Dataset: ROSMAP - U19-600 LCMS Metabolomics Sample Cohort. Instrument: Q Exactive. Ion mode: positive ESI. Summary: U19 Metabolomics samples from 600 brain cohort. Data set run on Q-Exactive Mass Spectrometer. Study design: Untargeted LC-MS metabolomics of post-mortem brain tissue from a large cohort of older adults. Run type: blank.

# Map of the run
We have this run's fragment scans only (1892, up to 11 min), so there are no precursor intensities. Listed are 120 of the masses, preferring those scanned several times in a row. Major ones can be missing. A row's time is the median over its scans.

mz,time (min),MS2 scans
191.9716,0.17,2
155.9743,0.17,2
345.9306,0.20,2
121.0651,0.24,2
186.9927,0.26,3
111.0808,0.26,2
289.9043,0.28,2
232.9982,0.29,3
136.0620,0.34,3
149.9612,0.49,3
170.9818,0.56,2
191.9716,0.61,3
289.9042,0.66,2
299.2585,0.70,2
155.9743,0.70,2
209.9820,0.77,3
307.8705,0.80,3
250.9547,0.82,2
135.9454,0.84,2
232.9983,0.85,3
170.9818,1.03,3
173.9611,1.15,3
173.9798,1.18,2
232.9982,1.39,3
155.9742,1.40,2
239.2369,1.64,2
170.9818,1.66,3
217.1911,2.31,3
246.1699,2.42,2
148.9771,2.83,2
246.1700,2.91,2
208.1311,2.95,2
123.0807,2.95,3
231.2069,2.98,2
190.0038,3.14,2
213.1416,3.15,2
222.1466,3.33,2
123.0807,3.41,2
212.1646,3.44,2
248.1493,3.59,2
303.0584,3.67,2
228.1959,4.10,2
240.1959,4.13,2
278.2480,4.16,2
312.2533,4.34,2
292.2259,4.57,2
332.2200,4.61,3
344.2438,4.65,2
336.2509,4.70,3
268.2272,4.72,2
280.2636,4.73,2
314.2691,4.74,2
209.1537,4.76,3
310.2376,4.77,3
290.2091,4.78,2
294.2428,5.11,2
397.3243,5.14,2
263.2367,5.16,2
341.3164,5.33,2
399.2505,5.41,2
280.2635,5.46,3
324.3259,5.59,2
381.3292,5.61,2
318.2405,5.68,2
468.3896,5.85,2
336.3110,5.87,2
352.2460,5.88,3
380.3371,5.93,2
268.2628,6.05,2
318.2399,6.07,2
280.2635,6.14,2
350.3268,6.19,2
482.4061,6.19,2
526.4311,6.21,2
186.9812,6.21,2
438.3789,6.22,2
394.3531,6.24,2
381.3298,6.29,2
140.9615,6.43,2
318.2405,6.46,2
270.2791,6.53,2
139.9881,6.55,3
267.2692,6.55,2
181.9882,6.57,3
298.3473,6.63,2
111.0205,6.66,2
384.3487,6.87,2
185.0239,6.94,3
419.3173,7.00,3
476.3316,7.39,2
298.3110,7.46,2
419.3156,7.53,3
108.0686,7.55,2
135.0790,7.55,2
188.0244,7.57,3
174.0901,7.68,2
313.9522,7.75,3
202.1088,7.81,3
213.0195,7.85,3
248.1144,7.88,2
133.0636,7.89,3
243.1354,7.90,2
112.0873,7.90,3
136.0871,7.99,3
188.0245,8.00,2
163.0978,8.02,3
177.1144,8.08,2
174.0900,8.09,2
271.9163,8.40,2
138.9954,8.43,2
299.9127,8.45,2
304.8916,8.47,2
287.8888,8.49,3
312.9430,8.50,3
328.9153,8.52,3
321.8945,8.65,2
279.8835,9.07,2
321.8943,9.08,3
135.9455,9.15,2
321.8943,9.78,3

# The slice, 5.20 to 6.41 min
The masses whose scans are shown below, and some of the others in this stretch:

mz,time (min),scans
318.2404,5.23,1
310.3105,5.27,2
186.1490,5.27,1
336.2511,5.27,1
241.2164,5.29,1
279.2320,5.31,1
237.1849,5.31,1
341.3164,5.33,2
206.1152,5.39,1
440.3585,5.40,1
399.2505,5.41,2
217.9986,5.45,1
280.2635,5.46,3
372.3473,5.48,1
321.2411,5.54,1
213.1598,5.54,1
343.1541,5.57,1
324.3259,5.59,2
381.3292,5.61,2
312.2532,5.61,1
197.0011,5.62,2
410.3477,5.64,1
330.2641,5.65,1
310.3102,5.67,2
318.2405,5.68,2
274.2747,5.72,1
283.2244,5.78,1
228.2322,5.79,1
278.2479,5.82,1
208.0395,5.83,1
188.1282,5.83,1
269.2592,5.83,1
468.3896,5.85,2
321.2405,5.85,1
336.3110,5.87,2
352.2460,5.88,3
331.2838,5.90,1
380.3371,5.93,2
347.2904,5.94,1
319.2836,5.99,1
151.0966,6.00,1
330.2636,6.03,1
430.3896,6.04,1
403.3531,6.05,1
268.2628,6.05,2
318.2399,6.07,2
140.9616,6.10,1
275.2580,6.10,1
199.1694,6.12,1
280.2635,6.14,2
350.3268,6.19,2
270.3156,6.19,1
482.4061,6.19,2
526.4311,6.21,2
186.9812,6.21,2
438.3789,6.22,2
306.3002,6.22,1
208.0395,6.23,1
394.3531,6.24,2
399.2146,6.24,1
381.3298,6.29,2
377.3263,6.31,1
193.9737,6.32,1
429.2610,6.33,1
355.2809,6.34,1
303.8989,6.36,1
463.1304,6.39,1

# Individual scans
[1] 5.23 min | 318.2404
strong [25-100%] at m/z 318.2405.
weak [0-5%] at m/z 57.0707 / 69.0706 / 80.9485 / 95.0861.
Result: The ion is C18H33NNaO2+. This ion alone may not settle the call.
Peak assignments:
- m/z 57.0707 C4H9+
- m/z 69.0706 C5H9+
- m/z 95.0861 C7H11+
- m/z 318.2405 C18H33NNaO2+ (precursor)

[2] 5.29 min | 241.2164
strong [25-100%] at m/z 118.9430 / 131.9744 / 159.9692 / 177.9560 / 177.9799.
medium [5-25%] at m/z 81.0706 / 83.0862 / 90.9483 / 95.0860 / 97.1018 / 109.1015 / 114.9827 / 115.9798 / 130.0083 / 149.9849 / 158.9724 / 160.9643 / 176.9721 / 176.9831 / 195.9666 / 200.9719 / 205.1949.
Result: Ion formula probably C15H29O2+. Much of the strong signal is not assigned to this ion.

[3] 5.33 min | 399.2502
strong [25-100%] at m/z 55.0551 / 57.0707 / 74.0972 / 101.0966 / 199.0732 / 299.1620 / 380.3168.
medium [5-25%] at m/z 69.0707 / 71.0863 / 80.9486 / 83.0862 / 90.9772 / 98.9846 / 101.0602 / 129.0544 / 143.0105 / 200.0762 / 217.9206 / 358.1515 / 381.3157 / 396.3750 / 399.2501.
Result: [M+H]+ of C18H39O7P: Tri(butoxyethyl)phosphate, CCCCOCCOP(=O)(OCCOCCCC)OCCOCCCC. Likely class: Organic phosphoric acids and derivatives.
Chance of each structure for C18H39O7P [M+H]+:
- Tri(butoxyethyl)phosphate, CCCCOCCOP(=O)(OCCOCCCC)OCCOCCCC, p=0.92
- other, p=0.08
Peak assignments:
- m/z 55.0551 C4H7+
- m/z 57.0707 C4H9+ (*CCCC)
- m/z 69.0707 C5H9+
- m/z 71.0863 C5H11+
- m/z 83.0862 C6H11+
- m/z 98.9846 H4O4P+
- m/z 101.0602 C5H9O2+
- m/z 101.0966 C6H13O+ (*CCOCCCC)
- m/z 129.0544 C6H9O3+
- m/z 143.0105 C2H8O5P+
- m/z 199.0732 C6H16O5P+
- m/z 299.1620 C12H28O6P+ (*OP(=O)(OCCOCCCC)OCCOCCCC)
- m/z 399.2501 C18H40O7P+ (precursor)

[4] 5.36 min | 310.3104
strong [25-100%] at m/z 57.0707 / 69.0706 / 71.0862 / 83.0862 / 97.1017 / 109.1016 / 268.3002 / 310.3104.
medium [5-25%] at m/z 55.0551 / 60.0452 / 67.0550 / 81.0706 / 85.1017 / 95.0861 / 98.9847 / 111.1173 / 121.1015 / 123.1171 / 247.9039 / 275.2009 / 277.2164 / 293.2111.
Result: The ion is C20H40NO+.
Peak assignments:
- m/z 55.0551 C4H7+
- m/z 57.0707 C4H9+
- m/z 60.0452 C2H6NO+
- m/z 67.0550 C5H7+
- m/z 69.0706 C5H9+
- m/z 71.0862 C5H11+
- m/z 81.0706 C6H9+
- m/z 83.0862 C6H11+
- m/z 85.1017 C6H13+
- m/z 95.0861 C7H11+
- m/z 97.1017 C7H13+
- m/z 109.1016 C8H13+
- m/z 111.1173 C8H15+
- m/z 121.1015 C9H13+
- m/z 123.1171 C9H15+
- m/z 268.3002 C18H38N+ (C2H2O lost)
- m/z 310.3104 C20H40NO+ (precursor)

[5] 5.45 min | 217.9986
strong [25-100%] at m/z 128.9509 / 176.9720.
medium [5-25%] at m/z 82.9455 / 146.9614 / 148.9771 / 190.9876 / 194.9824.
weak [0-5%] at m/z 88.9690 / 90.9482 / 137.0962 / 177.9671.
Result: Likely inorganic or metal-containing ion.

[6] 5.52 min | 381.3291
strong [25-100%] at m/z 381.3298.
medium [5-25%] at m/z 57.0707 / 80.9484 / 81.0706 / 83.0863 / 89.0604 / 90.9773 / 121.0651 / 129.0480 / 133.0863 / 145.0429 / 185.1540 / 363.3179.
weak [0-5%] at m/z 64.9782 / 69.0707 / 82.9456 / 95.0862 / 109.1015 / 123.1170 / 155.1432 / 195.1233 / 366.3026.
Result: By mass alone: 155.1432 C10H19O+, 133.0863 C6H13O3+, 123.1170 C9H15+, 121.0651 C8H9O+, 109.1015 C8H13+, 95.0862 C7H11+, 89.0604 C4H9O2+, 83.0863 C6H11+, 81.0706 C6H9+, 69.0707 C5H9+. Possible markers: 133.0863 (polyethylene glycol unit), 89.0604 (polyethylene glycol unit). No confident formula. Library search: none.

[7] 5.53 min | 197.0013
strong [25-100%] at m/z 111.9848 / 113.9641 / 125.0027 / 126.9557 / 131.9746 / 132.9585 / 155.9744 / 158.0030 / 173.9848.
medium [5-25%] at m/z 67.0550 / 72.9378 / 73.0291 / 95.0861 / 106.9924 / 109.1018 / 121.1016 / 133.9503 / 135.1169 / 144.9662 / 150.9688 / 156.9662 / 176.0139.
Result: Likely inorganic or metal-containing ion.

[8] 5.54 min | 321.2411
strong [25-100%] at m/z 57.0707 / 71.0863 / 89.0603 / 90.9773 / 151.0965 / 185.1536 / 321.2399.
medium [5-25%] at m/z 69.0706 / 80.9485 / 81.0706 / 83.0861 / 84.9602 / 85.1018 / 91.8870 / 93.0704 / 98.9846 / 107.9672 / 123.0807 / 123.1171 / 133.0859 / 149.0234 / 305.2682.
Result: Ion formula probably C18H34NaO3+. This scan alone may not settle the call.
Peak assignments:
- m/z 57.0707 C4H9+
- m/z 69.0706 C5H9+
- m/z 71.0863 C5H11+
- m/z 81.0706 C6H9+
- m/z 83.0861 C6H11+
- m/z 85.1018 C6H13+
- m/z 93.0704 C7H9+
- m/z 123.0807 C8H11O+
- m/z 123.1171 C9H15+
- m/z 185.1536 C11H21O2+
- m/z 321.2399 C18H34NaO3+ (precursor)

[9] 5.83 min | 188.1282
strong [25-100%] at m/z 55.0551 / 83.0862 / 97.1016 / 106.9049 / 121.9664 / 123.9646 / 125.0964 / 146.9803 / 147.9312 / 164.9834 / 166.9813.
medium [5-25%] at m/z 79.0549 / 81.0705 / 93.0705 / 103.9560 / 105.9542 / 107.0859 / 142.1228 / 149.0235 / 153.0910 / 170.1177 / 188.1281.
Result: The ion is C9H18NO3+. Much of the strong signal is not assigned to this ion.

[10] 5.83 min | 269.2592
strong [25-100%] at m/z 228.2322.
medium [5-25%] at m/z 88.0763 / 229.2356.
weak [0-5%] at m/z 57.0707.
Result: Ion formula probably C16H33N2O+. This spectrum alone may not be enough to confirm it.
Peak assignments:
- m/z 57.0707 C4H9+
- m/z 88.0763 C4H10NO+
- m/z 228.2322 C14H30NO+ (C2H3N lost)

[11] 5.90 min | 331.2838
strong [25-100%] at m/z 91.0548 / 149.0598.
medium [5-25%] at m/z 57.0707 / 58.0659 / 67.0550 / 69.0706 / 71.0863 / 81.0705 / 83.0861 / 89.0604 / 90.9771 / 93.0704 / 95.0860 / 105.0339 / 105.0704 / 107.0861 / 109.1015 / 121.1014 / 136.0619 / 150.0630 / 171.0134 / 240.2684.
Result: Ion formula probably C19H39O4+.
Peak assignments:
- m/z 57.0707 C4H9+
- m/z 67.0550 C5H7+
- m/z 69.0706 C5H9+
- m/z 71.0863 C5H11+
- m/z 81.0705 C6H9+
- m/z 83.0861 C6H11+
- m/z 91.0548 C7H7+
- m/z 93.0704 C7H9+
- m/z 95.0860 C7H11+
- m/z 105.0704 C8H9+
- m/z 107.0861 C8H11+
- m/z 109.1015 C8H13+
- m/z 121.1014 C9H13+

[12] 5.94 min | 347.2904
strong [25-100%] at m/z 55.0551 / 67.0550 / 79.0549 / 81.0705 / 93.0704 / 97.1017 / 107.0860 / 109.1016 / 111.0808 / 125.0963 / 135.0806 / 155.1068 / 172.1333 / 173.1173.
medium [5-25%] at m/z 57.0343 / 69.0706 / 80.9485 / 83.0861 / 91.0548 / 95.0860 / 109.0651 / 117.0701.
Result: Ion formula probably C18H39N2O4+.
Peak assignments:
- m/z 55.0551 C4H7+
- m/z 57.0343 C3H5O+
- m/z 67.0550 C5H7+
- m/z 69.0706 C5H9+
- m/z 79.0549 C6H7+
- m/z 81.0705 C6H9+
- m/z 83.0861 C6H11+
- m/z 91.0548 C7H7+
- m/z 93.0704 C7H9+
- m/z 95.0860 C7H11+
- m/z 97.1017 C7H13+
- m/z 107.0860 C8H11+
- m/z 109.0651 C7H9O+
- m/z 109.1016 C8H13+
- m/z 111.0808 C7H11O+
- m/z 117.0701 C9H9+
- m/z 125.0963 C8H13O+
- m/z 135.0806 C9H11O+
- m/z 155.1068 C9H15O2+
- m/z 172.1333 C9H18NO2+
- m/z 173.1173 C9H17O3+

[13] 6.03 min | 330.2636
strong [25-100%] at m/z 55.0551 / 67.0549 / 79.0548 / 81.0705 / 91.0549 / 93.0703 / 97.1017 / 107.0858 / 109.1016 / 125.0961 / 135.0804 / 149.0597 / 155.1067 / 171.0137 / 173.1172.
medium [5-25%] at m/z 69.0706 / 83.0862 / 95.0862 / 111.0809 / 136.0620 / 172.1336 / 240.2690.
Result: Likely formula C18H32O4 ([M+NH4]+, ion C18H36NO4+).
Peak assignments:
- m/z 55.0551 C4H7+
- m/z 67.0549 C5H7+
- m/z 69.0706 C5H9+
- m/z 79.0548 C6H7+
- m/z 81.0705 C6H9+
- m/z 83.0862 C6H11+
- m/z 91.0549 C7H7+
- m/z 93.0703 C7H9+
- m/z 95.0862 C7H11+
- m/z 97.1017 C7H13+
- m/z 107.0858 C8H11+
- m/z 109.1016 C8H13+
- m/z 111.0809 C7H11O+
- m/z 125.0961 C8H13O+
- m/z 135.0804 C9H11O+
- m/z 149.0597 C9H9O2+
- m/z 155.1067 C9H15O2+
- m/z 172.1336 C9H18NO2+
- m/z 173.1172 C9H17O3+
- m/z 240.2690 C16H34N+ (C2H2O4 lost)

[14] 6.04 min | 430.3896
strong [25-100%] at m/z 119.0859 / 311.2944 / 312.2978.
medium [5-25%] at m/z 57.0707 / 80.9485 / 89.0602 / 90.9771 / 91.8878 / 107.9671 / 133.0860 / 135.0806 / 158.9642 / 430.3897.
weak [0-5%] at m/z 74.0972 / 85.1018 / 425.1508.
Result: Ion formula probably C25H52NO4+.
Peak assignments:
- m/z 57.0707 C4H9+
- m/z 74.0972 C4H12N+
- m/z 85.1018 C6H13+
- m/z 119.0859 C9H11+
- m/z 135.0806 C9H11O+
- m/z 311.2944 C20H39O2+
- m/z 430.3897 C25H52NO4+ (precursor)

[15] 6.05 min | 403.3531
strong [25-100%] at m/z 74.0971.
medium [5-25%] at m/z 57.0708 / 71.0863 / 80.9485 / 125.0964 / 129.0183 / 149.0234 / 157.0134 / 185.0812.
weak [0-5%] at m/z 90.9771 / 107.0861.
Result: Candidate ion formulas, none certain: C22H47N2O4+, score 0.68. If C22H47N2O4+: peaks explained: 185.0812 C9H13O4+, 129.0183 C5H5O4+, 125.0964 C8H13O+, 107.0861 C8H11+, 74.0971 C4H12N+, 71.0863 C5H11+, 57.0708 C4H9+. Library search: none.

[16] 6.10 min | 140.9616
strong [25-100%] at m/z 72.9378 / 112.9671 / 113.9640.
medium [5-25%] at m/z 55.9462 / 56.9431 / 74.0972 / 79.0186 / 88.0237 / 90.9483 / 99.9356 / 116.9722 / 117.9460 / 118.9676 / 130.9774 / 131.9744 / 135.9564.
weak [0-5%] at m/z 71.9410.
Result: Likely inorganic or metal-containing ion.

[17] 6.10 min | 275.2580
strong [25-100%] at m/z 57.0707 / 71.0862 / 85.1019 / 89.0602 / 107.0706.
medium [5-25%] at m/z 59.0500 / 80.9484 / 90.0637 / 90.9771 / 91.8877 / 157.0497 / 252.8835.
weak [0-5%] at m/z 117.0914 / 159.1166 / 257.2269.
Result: [M+H]+ of C16H34O3; probably 2-(2-dodecoxyethoxy)ethanol, CCCCCCCCCCCCOCCOCCO or a near isomer.
Peak assignments:
- m/z 57.0707 C4H9+
- m/z 59.0500 C3H7O+
- m/z 71.0862 C5H11+
- m/z 85.1019 C6H13+
- m/z 107.0706 C4H11O3+
- m/z 117.0914 C6H13O2+

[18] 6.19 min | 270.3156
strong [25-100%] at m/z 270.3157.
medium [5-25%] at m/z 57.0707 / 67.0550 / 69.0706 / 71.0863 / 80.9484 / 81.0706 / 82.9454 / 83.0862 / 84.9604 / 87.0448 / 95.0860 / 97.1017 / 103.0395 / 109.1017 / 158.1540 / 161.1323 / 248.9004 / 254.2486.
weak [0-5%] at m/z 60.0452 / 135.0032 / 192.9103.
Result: Ion formula probably C18H40N+.

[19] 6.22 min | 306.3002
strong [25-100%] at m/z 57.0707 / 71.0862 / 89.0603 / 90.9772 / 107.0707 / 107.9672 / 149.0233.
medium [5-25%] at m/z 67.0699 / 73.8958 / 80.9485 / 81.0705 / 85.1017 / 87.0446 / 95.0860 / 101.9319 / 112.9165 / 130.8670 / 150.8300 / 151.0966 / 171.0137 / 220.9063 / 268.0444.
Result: Ion formula probably C17H40NO3+.
Chance of each structure for C17H36O3 [M+NH4]+:
- 2-(2-tridecoxyethoxy)ethanol, CCCCCCCCCCCCCOCCOCCO, p=0.14
- other, p=0.86
Peak assignments:
- m/z 57.0707 C4H9+
- m/z 71.0862 C5H11+
- m/z 81.0705 C6H9+
- m/z 85.1017 C6H13+
- m/z 87.0446 C4H7O2+
- m/z 95.0860 C7H11+
- m/z 107.0707 C4H11O3+

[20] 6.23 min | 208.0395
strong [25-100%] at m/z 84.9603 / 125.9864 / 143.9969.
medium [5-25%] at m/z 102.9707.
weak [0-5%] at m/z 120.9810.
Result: Probably not a sample metabolite as such: calcium adduct ion, CaC7H10N3O2+.

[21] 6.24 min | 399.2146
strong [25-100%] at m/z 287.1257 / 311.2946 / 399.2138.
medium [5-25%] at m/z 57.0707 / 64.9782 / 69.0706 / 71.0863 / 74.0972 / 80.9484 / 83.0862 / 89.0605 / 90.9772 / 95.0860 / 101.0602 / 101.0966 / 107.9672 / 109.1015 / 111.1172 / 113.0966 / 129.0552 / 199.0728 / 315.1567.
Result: Ion formula probably C22H32NaO5+.

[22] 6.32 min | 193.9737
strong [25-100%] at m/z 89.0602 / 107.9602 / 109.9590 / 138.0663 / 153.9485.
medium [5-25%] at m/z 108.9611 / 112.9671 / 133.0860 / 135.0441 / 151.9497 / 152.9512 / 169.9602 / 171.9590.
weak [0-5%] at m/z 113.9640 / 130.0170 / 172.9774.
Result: No confident formula. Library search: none.

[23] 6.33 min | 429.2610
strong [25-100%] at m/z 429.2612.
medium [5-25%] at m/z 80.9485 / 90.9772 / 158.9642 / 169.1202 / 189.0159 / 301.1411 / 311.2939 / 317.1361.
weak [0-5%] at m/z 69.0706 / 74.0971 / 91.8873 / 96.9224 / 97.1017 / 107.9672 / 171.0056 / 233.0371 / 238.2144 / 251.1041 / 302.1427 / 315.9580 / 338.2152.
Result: Ion formula probably C24H38NaO5+.

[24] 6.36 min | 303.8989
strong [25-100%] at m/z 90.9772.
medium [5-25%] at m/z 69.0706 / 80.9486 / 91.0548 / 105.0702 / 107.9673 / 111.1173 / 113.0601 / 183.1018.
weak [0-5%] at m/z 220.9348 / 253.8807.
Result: Likely inorganic or metal-containing ion.

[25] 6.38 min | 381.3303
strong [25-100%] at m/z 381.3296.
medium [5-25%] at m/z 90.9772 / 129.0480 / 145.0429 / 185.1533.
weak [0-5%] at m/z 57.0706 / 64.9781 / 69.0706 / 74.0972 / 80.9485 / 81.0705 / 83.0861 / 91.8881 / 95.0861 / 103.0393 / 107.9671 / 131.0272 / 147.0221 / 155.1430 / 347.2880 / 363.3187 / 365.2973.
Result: By mass alone: 103.0393 C4H7O3+, 95.0861 C7H11+, 83.0861 C6H11+, 81.0705 C6H9+, 74.0972 C4H12N+, 69.0706 C5H9+, 57.0706 C4H9+. No confident formula. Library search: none.

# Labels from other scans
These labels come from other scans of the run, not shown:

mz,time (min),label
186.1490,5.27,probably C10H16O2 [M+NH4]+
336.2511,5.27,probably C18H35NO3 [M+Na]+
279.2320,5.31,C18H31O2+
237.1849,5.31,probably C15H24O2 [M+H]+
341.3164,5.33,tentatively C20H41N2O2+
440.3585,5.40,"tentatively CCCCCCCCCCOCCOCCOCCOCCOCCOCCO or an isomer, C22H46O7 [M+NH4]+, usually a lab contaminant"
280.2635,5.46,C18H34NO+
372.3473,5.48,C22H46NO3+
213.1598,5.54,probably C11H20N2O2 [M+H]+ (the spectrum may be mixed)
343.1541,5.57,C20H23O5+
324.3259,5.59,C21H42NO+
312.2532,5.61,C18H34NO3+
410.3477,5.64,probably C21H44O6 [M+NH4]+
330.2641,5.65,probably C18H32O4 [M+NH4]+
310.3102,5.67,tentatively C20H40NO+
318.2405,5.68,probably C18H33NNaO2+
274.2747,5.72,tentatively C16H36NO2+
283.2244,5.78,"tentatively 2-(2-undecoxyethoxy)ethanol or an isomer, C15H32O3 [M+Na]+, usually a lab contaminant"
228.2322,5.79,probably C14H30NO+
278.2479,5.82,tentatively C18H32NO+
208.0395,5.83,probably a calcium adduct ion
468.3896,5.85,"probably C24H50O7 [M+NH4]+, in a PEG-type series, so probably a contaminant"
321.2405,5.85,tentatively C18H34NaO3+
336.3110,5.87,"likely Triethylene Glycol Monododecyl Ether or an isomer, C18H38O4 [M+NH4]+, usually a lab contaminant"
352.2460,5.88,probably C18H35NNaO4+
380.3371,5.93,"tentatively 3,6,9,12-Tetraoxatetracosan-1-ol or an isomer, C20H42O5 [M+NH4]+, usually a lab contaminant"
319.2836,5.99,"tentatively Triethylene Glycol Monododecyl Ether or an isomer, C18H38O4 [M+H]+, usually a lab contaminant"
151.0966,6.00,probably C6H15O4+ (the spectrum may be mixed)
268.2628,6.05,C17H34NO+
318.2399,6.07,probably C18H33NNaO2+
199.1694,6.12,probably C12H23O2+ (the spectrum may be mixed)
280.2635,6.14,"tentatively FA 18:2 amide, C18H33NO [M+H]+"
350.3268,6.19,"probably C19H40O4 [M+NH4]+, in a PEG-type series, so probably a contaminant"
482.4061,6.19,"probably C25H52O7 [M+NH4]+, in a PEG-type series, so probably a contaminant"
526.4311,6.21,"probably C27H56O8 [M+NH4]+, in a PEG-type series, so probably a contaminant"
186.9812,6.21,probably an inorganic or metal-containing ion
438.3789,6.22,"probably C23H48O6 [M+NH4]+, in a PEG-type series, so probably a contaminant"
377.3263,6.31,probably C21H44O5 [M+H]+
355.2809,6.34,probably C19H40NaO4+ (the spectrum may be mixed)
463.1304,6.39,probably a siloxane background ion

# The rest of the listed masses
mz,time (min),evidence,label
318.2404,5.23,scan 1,probably C18H33NNaO2+
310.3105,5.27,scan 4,C20H40NO+
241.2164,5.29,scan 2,tentatively C15H29O2+ (the spectrum may be mixed)
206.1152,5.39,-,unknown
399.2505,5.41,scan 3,"Tri(butoxyethyl)phosphate, C18H39O7P [M+H]+, usually a lab contaminant"
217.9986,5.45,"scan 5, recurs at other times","probably an inorganic or metal-containing ion (perhaps background, or a peak's tail)"
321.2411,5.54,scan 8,tentatively C18H34NaO3+
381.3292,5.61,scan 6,unknown
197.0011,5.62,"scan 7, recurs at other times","probably an inorganic or metal-containing ion (perhaps background, or a peak's tail)"
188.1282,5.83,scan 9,probably C9H18NO3+ (the spectrum may be mixed)
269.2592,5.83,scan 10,tentatively C16H33N2O+
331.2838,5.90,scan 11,tentatively C19H39O4+
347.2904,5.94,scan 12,tentatively C18H39N2O4+
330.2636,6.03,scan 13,probably C18H32O4 [M+NH4]+
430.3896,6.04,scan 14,tentatively C25H52NO4+
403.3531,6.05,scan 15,unknown
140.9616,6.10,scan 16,probably an inorganic or metal-containing ion
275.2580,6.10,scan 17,"likely 2-(2-dodecoxyethoxy)ethanol or an isomer, C16H34O3 [M+H]+, usually a lab contaminant"
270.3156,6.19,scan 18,tentatively C18H40N+
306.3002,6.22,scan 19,"tentatively C17H40NO3+, in a PEG-type series, so probably a contaminant"
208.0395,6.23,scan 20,probably a calcium adduct ion
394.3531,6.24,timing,probably [M+NH4]+ of the molecule that gives 377.3263 (C21H44O5)
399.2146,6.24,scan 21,tentatively C22H32NaO5+
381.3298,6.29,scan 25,unknown
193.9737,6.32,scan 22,unknown
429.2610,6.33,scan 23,tentatively C24H38NaO5+
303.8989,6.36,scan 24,probably an inorganic or metal-containing ion

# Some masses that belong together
- At 6.31 min, 2 masses probably come from one molecule, C21H44O5: 377.3263 [M+H]+ and 394.3531 [M+NH4]+.